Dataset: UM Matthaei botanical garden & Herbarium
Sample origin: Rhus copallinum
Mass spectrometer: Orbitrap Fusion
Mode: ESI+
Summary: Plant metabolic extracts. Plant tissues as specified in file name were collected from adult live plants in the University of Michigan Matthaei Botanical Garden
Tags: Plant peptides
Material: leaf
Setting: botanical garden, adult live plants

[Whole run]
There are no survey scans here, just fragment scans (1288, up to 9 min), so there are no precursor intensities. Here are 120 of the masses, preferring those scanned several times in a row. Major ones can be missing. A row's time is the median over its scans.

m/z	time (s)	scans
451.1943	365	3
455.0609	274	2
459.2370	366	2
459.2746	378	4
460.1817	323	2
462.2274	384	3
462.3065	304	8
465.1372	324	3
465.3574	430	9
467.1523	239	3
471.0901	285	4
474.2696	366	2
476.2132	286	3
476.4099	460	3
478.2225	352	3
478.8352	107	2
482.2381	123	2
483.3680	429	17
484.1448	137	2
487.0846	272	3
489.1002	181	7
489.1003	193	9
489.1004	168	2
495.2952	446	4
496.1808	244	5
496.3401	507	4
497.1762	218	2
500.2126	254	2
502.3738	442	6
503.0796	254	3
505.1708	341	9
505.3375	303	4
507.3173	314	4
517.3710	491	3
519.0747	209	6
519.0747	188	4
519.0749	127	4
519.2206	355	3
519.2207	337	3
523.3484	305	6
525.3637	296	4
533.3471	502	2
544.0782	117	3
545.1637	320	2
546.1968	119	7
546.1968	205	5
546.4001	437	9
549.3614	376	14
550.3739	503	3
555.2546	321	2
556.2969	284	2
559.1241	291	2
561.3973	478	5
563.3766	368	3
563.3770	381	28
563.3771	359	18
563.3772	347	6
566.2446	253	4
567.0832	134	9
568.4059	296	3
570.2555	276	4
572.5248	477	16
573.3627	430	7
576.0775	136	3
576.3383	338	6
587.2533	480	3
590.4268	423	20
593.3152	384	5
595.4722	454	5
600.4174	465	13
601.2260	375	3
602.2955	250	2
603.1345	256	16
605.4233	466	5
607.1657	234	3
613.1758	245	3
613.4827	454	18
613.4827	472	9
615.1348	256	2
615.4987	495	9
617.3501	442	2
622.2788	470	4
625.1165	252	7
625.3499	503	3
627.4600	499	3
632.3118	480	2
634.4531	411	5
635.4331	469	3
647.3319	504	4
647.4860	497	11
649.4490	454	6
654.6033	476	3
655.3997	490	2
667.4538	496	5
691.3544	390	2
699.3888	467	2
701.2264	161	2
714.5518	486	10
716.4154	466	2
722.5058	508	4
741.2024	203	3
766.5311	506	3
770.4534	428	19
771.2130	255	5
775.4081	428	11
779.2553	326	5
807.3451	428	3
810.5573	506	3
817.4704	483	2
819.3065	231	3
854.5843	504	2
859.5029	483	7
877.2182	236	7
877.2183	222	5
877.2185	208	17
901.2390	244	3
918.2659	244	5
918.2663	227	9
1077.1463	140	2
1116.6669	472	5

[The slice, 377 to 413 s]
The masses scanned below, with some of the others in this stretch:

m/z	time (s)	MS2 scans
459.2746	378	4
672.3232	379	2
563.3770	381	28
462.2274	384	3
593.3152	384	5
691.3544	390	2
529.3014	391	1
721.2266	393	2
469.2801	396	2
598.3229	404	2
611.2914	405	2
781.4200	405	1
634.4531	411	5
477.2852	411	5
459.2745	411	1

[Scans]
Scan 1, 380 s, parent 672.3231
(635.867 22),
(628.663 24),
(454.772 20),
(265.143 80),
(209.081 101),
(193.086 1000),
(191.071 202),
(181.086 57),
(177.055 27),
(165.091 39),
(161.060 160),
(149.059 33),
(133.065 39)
Ion C32H50NO14+, likely [M+NH4]+ of C32H46O14; structure open. Confidence 0.96.
Fragment ions: 265.143 C15H21O4+; 209.081 C11H13O4+; 193.086 C11H13O3+; 191.071 C11H11O3+; 181.086 C10H13O3+; 161.060 C10H9O2+

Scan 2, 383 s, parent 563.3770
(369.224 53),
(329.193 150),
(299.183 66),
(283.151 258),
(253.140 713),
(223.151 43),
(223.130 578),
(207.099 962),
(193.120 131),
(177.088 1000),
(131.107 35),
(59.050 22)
Formula candidates: C27H56NaO10+, score 0.52. If right, neutral C27H56O10, [M+Na]+. Assuming C27H56NaO10+: assigned product ions: 329.193 C15H30NaO6+, 299.183 C14H28NaO5+. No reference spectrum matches.

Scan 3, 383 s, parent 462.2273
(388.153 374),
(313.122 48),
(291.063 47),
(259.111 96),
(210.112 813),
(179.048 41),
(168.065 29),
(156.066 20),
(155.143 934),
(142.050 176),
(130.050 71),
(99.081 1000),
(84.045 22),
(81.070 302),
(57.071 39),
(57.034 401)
Best ion formula, uncertain: C28H32NO5+. Confidence 0.51.
Fragment ions: 388.153 C24H22NO4+ (C4H10O lost); 313.122 C22H17O2+ (C6H15NO3 lost); 259.111 C19H15O+; 210.112 C11H16NO3+; 179.048 C13H7O+; 155.143 C10H19O+; 142.050 C6H8NO3+; 130.050 C5H8NO3+; 99.081 C6H11O+; 81.070 C6H9+; 57.034 C3H5O+

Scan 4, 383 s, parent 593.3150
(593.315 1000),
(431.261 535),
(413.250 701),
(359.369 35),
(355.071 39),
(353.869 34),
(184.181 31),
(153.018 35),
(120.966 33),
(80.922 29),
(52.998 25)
Losses from the precursor: C6H10O5 to 431.261, C6H12O6 to 413.250. Formula candidates: C32H49O8S+, score 0.13. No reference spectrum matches.

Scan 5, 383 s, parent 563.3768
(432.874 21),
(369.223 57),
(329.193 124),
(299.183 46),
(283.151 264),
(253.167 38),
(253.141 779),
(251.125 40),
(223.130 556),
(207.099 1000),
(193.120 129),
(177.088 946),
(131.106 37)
Formula candidates: C27H56NaO10+, score 0.56. If right, neutral C27H56O10, [M+Na]+. Assuming C27H56NaO10+: peaks explained: 329.193 C15H30NaO6+, 299.183 C14H28NaO5+. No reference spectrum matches.

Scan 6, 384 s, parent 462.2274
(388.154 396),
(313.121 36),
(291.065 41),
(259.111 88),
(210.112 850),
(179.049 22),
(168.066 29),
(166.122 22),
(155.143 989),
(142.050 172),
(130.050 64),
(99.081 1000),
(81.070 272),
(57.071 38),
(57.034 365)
Best ion formula, uncertain: C28H32NO5+. Confidence 0.51.
Fragment ions: 388.154 C24H22NO4+ (C4H10O lost); 291.065 C18H11O4+ (C10H21NO lost); 259.111 C19H15O+; 210.112 C11H16NO3+; 155.143 C10H19O+; 142.050 C6H8NO3+; 130.050 C5H8NO3+; 99.081 C6H11O+; 81.070 C6H9+; 57.034 C3H5O+

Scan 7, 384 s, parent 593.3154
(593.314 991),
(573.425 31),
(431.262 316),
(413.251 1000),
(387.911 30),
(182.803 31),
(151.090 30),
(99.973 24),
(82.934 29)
Losses from the precursor: C6H10O5 to 431.262, C6H12O6 to 413.251. No confident formula. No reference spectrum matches.

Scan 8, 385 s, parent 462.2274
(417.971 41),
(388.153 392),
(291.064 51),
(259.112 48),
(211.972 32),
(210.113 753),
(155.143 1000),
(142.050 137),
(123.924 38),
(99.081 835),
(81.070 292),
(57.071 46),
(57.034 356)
Best ion formula, uncertain: C28H32NO5+. Confidence 0.51.
Fragment ions: 388.153 C24H22NO4+ (C4H10O lost); 291.064 C18H11O4+ (C10H21NO lost); 259.112 C19H15O+; 210.113 C11H16NO3+; 155.143 C10H19O+; 142.050 C6H8NO3+; 99.081 C6H11O+; 81.070 C6H9+; 57.071 C4H9+; 57.034 C3H5O+

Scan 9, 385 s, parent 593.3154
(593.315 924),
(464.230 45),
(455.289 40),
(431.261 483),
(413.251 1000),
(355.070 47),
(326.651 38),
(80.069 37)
Losses from the precursor: C6H10O5 to 431.261, C6H12O6 to 413.251. No confident formula. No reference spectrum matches.

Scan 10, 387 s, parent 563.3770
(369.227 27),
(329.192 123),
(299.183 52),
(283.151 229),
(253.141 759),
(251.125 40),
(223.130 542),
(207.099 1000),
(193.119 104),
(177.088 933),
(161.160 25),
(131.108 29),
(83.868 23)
Formula candidates: C27H56NaO10+, score 0.51. If right, neutral C27H56O10, [M+Na]+. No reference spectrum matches.

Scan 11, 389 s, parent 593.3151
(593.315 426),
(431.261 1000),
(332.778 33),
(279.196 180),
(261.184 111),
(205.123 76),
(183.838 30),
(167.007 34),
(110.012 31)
Best ion formula, uncertain: C32H47O10+. The selected precursor is its M+2 isotope peak.

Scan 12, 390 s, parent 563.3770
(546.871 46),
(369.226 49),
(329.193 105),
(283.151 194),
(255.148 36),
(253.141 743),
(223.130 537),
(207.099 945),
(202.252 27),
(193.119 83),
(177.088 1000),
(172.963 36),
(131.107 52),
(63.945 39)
Formula candidates: C27H56NaO10+, score 0.55. If right, neutral C27H56O10, [M+Na]+. Assuming C27H56NaO10+: fragments: 329.193 C15H30NaO6+, 131.107 C7H15O2+. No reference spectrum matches.

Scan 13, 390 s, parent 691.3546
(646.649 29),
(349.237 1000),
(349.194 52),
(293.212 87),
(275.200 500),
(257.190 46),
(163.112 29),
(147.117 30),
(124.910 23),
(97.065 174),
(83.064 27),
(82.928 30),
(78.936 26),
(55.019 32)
Best ion formula, uncertain: C33H55O15+. Confidence 0.74. Class: Fatty Acyls.
Fragment ions: 349.237 C21H33O4+; 349.194 C27H25+; 293.212 C18H29O3+; 275.200 C18H27O2+; 257.190 C18H25O+; 97.065 C6H9O+

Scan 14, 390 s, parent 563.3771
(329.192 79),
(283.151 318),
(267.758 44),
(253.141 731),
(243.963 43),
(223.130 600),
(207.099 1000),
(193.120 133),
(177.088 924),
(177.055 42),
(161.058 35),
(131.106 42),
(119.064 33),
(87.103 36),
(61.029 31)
No confident formula. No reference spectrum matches.

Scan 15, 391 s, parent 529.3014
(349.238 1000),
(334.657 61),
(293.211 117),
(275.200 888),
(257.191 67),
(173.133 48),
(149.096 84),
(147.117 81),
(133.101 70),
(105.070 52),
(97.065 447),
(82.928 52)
Best ion formula, uncertain: C27H45O10+. Confidence 0.59.
Fragment ions: 349.238 C21H33O4+ (C6H12O6 lost); 293.211 C18H29O3+; 275.200 C18H27O2+; 257.191 C18H25O+; 173.133 C13H17+; 149.096 C10H13O+; 147.117 C11H15+; 133.101 C10H13+; 105.070 C8H9+; 97.065 C6H9O+

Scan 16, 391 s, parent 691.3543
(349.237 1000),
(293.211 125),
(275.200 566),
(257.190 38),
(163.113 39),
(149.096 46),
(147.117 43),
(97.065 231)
Best ion formula, uncertain: C33H55O15+. Confidence 0.74. Class: Fatty Acyls.
Fragment ions: 349.237 C21H33O4+; 293.211 C18H29O3+; 275.200 C18H27O2+; 149.096 C10H13O+; 147.117 C11H15+; 97.065 C6H9O+

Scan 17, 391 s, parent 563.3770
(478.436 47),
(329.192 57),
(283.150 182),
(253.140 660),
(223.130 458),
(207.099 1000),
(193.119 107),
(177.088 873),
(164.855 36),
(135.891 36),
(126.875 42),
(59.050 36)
Formula candidates: C27H56NaO10+, score 0.57. If right, neutral C27H56O10, [M+Na]+. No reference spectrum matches.

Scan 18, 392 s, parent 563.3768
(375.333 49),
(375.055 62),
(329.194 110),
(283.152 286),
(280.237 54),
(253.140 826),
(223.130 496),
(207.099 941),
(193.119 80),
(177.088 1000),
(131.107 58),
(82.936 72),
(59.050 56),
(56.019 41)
Formula candidates: C27H56NaO10+, score 0.56. If right, neutral C27H56O10, [M+Na]+. Assuming C27H56NaO10+: fragment formulas: 329.194 C15H30NaO6+, 131.107 C7H15O2+, 59.050 C3H7O+. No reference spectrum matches.

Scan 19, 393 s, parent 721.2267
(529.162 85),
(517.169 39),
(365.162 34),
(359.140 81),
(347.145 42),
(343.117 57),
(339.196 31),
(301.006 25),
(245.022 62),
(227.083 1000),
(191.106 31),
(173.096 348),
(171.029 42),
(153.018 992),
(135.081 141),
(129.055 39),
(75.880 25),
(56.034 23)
Fragments with one fitting formula: 135.081 C9H11O+. Formula candidates: C34H42O15P+, score 0.20. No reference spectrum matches.

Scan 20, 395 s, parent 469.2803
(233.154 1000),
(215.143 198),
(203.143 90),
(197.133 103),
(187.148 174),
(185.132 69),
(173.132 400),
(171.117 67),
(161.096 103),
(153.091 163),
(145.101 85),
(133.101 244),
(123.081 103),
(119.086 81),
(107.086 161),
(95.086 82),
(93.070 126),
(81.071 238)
Best ion formula, uncertain: C25H41O8+. Confidence 0.74.
Fragment ions: 233.154 C15H21O2+; 215.143 C15H19O+; 203.143 C14H19O+; 197.133 C15H17+; 187.148 C14H19+; 185.132 C14H17+; 173.132 C13H17+; 171.117 C13H15+; 161.096 C11H13O+; 153.091 C9H13O2+; 145.101 C11H13+; 133.101 C10H13+; 123.081 C8H11O+; 119.086 C9H11+; 107.086 C8H11+; 95.086 C7H11+; 93.070 C7H9+; 81.071 C6H9+

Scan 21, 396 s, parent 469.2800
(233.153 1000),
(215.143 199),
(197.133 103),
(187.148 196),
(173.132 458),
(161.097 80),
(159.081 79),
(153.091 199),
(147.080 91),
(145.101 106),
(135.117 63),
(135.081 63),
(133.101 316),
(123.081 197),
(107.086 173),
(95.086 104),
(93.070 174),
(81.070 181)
Best ion formula, uncertain: C25H41O8+. Confidence 0.74.
Fragment ions: 233.153 C15H21O2+; 215.143 C15H19O+; 197.133 C15H17+; 187.148 C14H19+; 173.132 C13H17+; 161.097 C11H13O+; 159.081 C11H11O+; 153.091 C9H13O2+; 147.080 C10H11O+; 145.101 C11H13+; 135.117 C10H15+; 135.081 C9H11O+; 133.101 C10H13+; 123.081 C8H11O+; 107.086 C8H11+; 95.086 C7H11+; 93.070 C7H9+; 81.070 C6H9+

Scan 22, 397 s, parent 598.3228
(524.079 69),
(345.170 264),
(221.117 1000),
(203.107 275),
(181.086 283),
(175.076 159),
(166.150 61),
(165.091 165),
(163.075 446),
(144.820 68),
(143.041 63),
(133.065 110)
Formula candidates: C30H48NO11+, score 0.68. Assuming C30H48NO11+: assigned product ions: 345.170 C20H25O5+, 221.117 C13H17O3+, 203.107 C13H15O2+, 181.086 C10H13O3+, 175.076 C11H11O2+, 165.091 C10H13O2+, 163.075 C10H11O2+, 133.065 C9H9O+. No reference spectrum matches.

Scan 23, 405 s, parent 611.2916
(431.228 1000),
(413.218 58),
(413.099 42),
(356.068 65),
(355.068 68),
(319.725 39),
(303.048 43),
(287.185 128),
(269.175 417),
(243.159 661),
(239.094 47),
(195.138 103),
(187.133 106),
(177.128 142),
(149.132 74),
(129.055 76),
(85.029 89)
Losses from the precursor: C6H12O6 to 431.228, C12H20O10 to 287.185. Fragments with one fitting formula: 149.132 C11H17+, 129.055 C6H9O3+, 85.029 C4H5O2+. Formula candidates: C28H51O10S2+, score 0.23. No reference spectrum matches.

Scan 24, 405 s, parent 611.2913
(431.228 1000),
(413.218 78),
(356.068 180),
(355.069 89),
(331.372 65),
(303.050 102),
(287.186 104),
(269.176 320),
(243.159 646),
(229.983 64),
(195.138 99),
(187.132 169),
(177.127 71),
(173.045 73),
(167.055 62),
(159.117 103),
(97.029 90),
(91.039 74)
Losses from the precursor: C6H12O6 to 431.228, C12H20O10 to 287.186. Fragments with one fitting formula: 159.117 C12H15+, 97.029 C5H5O2+, 91.039 C3H7O3+. No confident formula. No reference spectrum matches.

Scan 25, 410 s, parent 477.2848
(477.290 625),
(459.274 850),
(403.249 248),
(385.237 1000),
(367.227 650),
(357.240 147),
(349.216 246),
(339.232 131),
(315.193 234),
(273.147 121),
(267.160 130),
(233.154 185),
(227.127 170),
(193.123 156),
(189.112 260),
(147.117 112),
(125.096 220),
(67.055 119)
Losses from the precursor: H2O to 459.274. Fragments with one fitting formula: 147.117 C11H15+, 125.096 C8H13O+, 67.055 C5H7+. Formula candidates: C28H37N4O3+, score 0.08. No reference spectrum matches.

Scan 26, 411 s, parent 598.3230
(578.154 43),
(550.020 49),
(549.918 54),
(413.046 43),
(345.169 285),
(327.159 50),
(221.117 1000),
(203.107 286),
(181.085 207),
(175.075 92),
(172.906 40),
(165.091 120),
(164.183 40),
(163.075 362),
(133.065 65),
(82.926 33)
Formula candidates: C30H48NO11+, score 0.54. Assuming C30H48NO11+: assigned ions: 345.169 C20H25O5+, 327.159 C20H23O4+, 221.117 C13H17O3+, 203.107 C13H15O2+, 181.085 C10H13O3+, 175.075 C11H11O2+, 165.091 C10H13O2+, 163.075 C10H11O2+, 133.065 C9H9O+. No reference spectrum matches.

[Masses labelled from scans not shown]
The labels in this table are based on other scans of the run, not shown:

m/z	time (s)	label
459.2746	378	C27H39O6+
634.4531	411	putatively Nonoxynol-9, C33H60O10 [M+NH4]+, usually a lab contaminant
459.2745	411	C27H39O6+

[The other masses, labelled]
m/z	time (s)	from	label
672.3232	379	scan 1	probably C32H46O14 [M+NH4]+
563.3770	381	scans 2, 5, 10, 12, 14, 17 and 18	unknown
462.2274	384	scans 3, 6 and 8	tentatively C28H32NO5+
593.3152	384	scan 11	perhaps an isotope peak of C32H47O10+
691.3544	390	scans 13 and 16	tentatively C33H55O15+
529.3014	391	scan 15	tentatively C27H45O10+
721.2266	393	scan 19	unknown
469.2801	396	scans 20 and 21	tentatively C25H41O8+
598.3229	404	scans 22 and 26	unknown
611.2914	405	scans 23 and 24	unknown
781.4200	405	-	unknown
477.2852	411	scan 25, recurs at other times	unknown (perhaps background, or a peak's tail)